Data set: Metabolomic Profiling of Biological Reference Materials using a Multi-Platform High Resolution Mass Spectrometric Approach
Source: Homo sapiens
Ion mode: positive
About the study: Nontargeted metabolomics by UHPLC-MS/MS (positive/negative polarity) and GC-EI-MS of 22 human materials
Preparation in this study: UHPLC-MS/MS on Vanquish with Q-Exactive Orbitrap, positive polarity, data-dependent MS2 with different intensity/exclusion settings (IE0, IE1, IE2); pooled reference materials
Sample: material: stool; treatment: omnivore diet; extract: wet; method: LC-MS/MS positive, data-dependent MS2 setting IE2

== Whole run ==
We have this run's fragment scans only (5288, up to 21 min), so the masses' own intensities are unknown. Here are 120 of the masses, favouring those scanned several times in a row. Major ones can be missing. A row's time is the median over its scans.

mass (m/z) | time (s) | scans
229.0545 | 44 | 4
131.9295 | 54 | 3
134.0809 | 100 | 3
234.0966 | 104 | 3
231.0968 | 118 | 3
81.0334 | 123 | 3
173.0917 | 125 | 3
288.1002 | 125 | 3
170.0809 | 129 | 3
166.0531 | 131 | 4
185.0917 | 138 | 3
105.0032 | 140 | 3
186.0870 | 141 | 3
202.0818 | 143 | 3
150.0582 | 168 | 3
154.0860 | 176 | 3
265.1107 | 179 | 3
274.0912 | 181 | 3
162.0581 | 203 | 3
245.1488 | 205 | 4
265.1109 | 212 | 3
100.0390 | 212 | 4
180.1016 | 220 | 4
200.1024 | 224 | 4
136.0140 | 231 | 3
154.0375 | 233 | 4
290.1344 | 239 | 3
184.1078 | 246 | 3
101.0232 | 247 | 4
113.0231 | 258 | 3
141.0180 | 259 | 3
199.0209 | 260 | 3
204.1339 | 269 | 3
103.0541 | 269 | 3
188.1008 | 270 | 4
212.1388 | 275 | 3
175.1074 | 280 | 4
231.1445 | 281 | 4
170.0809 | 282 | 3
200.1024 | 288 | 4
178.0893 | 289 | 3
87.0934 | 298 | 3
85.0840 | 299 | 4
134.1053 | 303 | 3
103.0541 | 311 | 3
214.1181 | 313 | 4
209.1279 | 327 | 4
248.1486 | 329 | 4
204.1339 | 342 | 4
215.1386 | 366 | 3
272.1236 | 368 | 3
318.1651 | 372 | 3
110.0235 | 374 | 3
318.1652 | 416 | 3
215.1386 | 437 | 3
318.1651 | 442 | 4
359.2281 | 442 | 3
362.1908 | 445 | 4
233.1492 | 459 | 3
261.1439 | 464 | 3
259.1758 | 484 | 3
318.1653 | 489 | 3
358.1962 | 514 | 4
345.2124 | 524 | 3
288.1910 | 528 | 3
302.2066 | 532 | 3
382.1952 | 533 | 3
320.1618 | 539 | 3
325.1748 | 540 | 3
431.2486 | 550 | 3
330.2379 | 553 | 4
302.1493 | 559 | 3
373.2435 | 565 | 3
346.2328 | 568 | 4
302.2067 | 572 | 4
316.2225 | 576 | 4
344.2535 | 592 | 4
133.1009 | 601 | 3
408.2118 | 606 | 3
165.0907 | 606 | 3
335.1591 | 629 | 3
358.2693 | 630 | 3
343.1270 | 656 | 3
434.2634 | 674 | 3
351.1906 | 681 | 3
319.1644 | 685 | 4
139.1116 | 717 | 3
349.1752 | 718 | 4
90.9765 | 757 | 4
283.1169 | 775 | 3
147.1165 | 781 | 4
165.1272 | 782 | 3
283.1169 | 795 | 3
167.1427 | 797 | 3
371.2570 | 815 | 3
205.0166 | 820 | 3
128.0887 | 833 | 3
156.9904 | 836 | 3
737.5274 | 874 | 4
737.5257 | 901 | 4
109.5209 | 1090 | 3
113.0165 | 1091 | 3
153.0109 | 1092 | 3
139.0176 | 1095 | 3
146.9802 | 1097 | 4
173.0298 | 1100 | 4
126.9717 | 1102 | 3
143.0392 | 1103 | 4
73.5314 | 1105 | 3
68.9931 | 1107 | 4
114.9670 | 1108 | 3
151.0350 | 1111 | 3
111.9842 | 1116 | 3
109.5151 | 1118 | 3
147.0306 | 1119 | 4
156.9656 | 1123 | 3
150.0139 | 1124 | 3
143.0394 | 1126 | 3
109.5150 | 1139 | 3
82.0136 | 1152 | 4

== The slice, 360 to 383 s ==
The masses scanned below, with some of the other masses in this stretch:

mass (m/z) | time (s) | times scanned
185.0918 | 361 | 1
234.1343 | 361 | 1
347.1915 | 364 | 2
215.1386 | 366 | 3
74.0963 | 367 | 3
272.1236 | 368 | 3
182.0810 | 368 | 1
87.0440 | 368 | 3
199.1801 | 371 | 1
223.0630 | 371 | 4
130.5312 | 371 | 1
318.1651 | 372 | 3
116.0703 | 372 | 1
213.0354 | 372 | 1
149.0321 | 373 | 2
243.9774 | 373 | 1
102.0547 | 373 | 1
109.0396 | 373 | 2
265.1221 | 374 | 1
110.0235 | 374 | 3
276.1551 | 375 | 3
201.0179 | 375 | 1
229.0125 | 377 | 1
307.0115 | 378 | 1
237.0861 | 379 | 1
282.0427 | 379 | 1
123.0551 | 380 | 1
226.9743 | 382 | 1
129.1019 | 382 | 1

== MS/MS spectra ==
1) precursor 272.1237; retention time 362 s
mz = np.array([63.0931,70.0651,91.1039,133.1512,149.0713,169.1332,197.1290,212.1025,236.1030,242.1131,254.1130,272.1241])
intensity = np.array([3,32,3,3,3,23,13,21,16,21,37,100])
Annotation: C11H18N3O5+; most likely C11H17N3O5 as [M+H]+. No structure assigned.
Annotated peaks: 272.1241 = C11H18N3O5+ precursor; 254.1130 = C11H16N3O4+ loss of H2O; 242.1131 = C10H16N3O4+ loss of CH2O; 236.1030 = C11H14N3O3+ loss of 2 H2O; 212.1025 = C9H14N3O3+ loss of C2H4O2; 197.1290 = C10H17N2O2+ loss of CHNO3; 169.1332 = C9H17N2O+; 149.0713 = C8H9N2O+; 70.0651 = C4H8N+
Candidates for C11H17N3O5 [M+H]+, with the chance of each: 0.24 CC1CC2C(O)N=C(N)NC23C(O)C(=O)OC1C3O; 0.76 none of these

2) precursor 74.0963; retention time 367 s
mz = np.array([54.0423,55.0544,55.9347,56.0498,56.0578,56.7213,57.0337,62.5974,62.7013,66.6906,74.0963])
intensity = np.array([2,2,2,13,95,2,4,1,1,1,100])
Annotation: Composition C4H12N+; not identified further.

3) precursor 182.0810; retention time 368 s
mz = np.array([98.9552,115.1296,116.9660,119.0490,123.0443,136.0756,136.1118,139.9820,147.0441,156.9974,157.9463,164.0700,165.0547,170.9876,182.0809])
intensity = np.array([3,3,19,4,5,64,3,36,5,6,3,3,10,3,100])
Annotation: Losses from the precursor: NH3 to 165.0547, CH2O2 to 136.0756. Low-mass fragments fit 136.0756 C8H10NO+, 123.0443 C7H7O2+. Possible markers: 136.0756 (tyrosine immonium).

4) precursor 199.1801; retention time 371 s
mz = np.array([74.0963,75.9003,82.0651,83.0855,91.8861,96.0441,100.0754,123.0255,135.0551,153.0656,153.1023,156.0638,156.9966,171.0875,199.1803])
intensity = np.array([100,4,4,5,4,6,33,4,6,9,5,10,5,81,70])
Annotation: C11H23N2O+; most likely C11H22N2O as [M+H]+. No structure assigned. A better scan would help confirm this.
Annotated peaks: 199.1803 = C11H23N2O+ precursor; 100.0754 = C5H10NO+ loss of C6H13N; 96.0441 = C5H6NO+; 83.0855 = C6H11+; 74.0963 = C4H12N+
Candidates for C11H22N2O [M+H]+, with the chance of each: 0.18 3-cyclohexyl-1,1-diethylurea, CCN(CC)C(=O)NC1CCCCC1; 0.82 none of these

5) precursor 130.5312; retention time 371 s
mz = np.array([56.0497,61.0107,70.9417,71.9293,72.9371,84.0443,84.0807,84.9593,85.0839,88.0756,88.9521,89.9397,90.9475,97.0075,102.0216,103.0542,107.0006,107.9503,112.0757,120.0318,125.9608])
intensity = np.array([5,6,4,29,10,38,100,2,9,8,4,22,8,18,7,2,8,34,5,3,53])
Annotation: Not annotated.

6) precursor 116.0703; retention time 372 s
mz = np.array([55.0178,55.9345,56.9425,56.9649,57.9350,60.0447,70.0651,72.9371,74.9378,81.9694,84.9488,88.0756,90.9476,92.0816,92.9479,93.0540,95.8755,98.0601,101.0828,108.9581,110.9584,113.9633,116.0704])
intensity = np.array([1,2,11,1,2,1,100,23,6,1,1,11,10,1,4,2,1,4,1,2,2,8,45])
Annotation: Likely Proline, O=C(O)C1CCCN1 (C5H9NO2, [M+H]+).
Annotated peaks: 116.0704 = C5H10NO2+ precursor; 88.0756 = C4H10NO+ loss of CO; 70.0651 = C4H8N+ pyrrolinium (proline/pyrrolidine immonium)
Candidates for C5H9NO2 [M+H]+, with the chance of each: 0.82 Proline, O=C(O)C1CCCN1; 0.18 none of these

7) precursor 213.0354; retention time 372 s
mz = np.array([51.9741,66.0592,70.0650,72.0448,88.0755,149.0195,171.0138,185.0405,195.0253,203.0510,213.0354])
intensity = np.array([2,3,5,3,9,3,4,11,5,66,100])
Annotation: Losses from the precursor: CO to 185.0405.

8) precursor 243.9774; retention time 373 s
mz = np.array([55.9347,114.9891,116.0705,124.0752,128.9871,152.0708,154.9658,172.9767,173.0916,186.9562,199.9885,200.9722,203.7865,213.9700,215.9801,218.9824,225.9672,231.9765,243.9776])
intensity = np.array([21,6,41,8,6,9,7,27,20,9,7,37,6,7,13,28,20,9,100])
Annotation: Reads as inorganic or metal-containing ion.

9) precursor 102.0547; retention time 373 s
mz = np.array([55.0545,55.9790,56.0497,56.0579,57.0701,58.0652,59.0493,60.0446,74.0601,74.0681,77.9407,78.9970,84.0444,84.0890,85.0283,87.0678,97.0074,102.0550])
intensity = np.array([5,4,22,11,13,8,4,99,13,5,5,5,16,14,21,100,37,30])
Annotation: Composition C4H8NO2+; not identified further.

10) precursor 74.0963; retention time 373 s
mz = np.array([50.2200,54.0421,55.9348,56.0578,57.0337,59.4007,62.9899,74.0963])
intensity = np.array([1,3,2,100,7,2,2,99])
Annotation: Composition C4H12N+; not identified further.

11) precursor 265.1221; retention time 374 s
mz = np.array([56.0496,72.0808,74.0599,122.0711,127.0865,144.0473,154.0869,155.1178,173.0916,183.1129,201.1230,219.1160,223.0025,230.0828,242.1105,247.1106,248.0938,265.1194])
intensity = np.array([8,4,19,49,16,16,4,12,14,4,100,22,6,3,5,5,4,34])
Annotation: C10H21N2O4S+; most likely C10H20N2O4S as [M+H]+. No structure assigned.
Annotated peaks: 265.1194 = C10H21N2O4S+ precursor; 248.0938 = C10H18NO4S+ loss of NH3; 247.1106 = C10H19N2O3S+ loss of H2O; 219.1160 = C9H19N2O2S+ loss of CH2O2; 201.1230 = C9H17N2O3+ loss of CH4OS; 183.1129 = C9H15N2O2+; 173.0916 = C7H13N2O3+ loss of C3H8OS; 155.1178 = C8H15N2O+; 144.0473 = C6H10NOS+; 127.0865 = C6H11N2O+; 74.0599 = C3H8NO+; 56.0496 = C3H6N+
Candidates for C10H20N2O4S [M+H]+, with the chance of each: 0.19 CC(C)C(NC(=O)C(N)CCS(C)=O)C(=O)O (in silico); 0.81 none of these

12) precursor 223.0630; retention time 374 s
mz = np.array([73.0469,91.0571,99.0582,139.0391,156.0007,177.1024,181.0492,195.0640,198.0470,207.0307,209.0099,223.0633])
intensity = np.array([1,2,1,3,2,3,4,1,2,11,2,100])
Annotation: Reads as siloxane background ion. A better scan would help confirm this.

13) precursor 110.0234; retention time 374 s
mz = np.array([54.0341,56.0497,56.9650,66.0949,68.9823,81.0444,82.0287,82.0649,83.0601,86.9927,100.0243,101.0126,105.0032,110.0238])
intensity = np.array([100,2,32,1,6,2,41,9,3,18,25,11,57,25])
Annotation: Losses from the precursor: CO to 82.0287. Low-mass fragments fit 82.0287 C4H4NO+, 54.0341 C3H4N+.

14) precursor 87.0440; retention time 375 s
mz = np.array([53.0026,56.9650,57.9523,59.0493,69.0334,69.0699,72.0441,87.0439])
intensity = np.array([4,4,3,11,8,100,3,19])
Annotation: Composition C4H7O2+; not identified further. A better scan would help confirm this.

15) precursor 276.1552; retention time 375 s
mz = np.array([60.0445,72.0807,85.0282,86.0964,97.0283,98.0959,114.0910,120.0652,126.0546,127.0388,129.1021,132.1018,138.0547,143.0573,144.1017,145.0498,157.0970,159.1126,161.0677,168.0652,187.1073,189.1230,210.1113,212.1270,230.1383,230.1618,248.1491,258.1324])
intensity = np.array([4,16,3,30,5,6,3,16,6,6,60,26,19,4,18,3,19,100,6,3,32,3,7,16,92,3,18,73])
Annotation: Best ion formula, uncertain: C11H22N3O5+.
Annotated peaks: 187.1073 = C8H15N2O3+ loss of C3H7NO2; 159.1126 = C7H15N2O2+; 157.0970 = C7H13N2O2+; 144.1017 = C7H14NO2+; 138.0547 = C7H8NO2+; 132.1018 = C6H14NO2+; 129.1021 = C6H13N2O+; 127.0388 = C6H7O3+; 126.0546 = C6H8NO2+; 120.0652 = C4H10NO3+; 98.0959 = C6H12N+; 97.0283 = C5H5O2+; 86.0964 = C5H12N+; 72.0807 = C4H10N+; 60.0445 = C2H6NO+

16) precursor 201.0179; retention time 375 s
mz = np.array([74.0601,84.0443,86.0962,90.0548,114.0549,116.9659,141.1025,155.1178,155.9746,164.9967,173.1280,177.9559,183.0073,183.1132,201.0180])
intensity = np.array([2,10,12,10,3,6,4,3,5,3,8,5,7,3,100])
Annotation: Losses from the precursor: H2O to 183.0073, 2 H2O to 164.9967. Low-mass fragments fit 84.0443 C4H6NO+. Possible markers: 84.0443 (glutamate or glutamine fragment).

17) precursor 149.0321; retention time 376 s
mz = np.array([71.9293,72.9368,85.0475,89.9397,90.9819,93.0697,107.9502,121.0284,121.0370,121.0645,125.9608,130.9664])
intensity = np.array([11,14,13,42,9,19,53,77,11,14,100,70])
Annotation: Losses from the precursor: CO to 121.0370.

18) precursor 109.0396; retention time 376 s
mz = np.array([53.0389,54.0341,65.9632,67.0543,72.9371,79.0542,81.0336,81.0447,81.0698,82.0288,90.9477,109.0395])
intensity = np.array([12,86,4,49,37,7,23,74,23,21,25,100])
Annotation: Best ion formula, uncertain: C5H5N2O+.
Annotated peaks: 109.0395 = C5H5N2O+ precursor; 82.0288 = C4H4NO+ loss of HCN; 81.0447 = C4H5N2+ loss of CO; 54.0341 = C3H4N+ loss of C2HNO; 53.0389 = C4H5+ loss of CN2O

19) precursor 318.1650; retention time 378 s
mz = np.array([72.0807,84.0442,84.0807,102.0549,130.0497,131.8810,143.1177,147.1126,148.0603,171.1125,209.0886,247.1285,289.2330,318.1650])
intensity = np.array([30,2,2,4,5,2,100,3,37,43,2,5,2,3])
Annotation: [M+H]+ of C13H23N3O6; a weak lead is Ala-Val-Glu, CC(N)C(=O)NC(C(=O)NC(CCC(=O)O)C(=O)O)C(C)C or something close to it.
Annotated peaks: 318.1650 = C13H24N3O6+ precursor; 247.1285 = C10H19N2O5+ loss of C3H5NO; 171.1125 = C8H15N2O2+; 148.0603 = C5H10NO4+; 143.1177 = C7H15N2O+; 130.0497 = C5H8NO3+; 72.0807 = C4H10N+
Candidates for C13H23N3O6 [M+H]+, with the chance of each: 0.47 Ala-Val-Glu, CC(N)C(=O)NC(C(=O)NC(CCC(=O)O)C(=O)O)C(C)C; 0.53 none of these

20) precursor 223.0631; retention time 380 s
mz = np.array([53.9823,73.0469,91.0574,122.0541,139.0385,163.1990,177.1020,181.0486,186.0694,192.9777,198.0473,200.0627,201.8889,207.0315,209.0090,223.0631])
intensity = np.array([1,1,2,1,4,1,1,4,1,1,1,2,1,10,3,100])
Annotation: Reads as siloxane background ion. A better scan would help confirm this.

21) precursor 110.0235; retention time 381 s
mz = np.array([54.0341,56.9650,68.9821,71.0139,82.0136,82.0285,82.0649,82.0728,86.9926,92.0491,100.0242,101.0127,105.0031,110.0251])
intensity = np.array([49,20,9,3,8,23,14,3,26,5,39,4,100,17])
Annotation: Best ion formula, uncertain: C5H4NO2+.

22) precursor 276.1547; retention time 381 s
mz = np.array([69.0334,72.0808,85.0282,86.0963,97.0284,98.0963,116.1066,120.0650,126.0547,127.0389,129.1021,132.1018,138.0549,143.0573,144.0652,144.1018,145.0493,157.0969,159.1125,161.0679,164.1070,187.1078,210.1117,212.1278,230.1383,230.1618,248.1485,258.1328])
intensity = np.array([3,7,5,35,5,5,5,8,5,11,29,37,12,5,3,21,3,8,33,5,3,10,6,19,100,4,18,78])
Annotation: Best ion formula, uncertain: C11H22N3O5+.

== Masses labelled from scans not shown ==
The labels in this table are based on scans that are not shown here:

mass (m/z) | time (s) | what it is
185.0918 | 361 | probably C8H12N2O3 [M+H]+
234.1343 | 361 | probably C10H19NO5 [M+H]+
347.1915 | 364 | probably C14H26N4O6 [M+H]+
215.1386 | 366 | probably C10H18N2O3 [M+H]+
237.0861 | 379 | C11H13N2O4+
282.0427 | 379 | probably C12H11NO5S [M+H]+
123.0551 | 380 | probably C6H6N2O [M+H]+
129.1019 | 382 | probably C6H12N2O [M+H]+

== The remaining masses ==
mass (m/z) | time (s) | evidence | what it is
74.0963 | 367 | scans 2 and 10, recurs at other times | probably C4H12N+ (perhaps background, or a peak's tail)
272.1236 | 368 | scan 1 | probably C11H17N3O5 [M+H]+
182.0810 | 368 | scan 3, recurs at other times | unassigned (perhaps background, or a peak's tail)
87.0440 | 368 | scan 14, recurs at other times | probably C4H7O2+ (perhaps background, or a peak's tail)
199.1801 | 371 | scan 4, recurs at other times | probably C11H22N2O [M+H]+ (perhaps background, or a peak's tail)
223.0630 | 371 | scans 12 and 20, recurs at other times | probably a siloxane background ion (perhaps background, or a peak's tail)
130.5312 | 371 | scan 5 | unassigned
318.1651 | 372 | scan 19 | tentatively Ala-Val-Glu or an isomer, C13H23N3O6 [M+H]+
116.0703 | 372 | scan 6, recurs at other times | likely Proline, C5H9NO2 [M+H]+ (perhaps background, or a peak's tail)
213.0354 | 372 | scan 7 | unassigned
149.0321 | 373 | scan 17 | unassigned
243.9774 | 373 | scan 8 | probably an inorganic or metal-containing ion
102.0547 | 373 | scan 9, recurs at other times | probably C4H8NO2+ (perhaps background, or a peak's tail)
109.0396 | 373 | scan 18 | tentatively C5H5N2O+
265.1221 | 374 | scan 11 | probably C10H20N2O4S [M+H]+
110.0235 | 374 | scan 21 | tentatively C5H4NO2+
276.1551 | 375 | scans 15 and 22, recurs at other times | tentatively C11H22N3O5+ (perhaps background, or a peak's tail)
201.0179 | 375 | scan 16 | unassigned
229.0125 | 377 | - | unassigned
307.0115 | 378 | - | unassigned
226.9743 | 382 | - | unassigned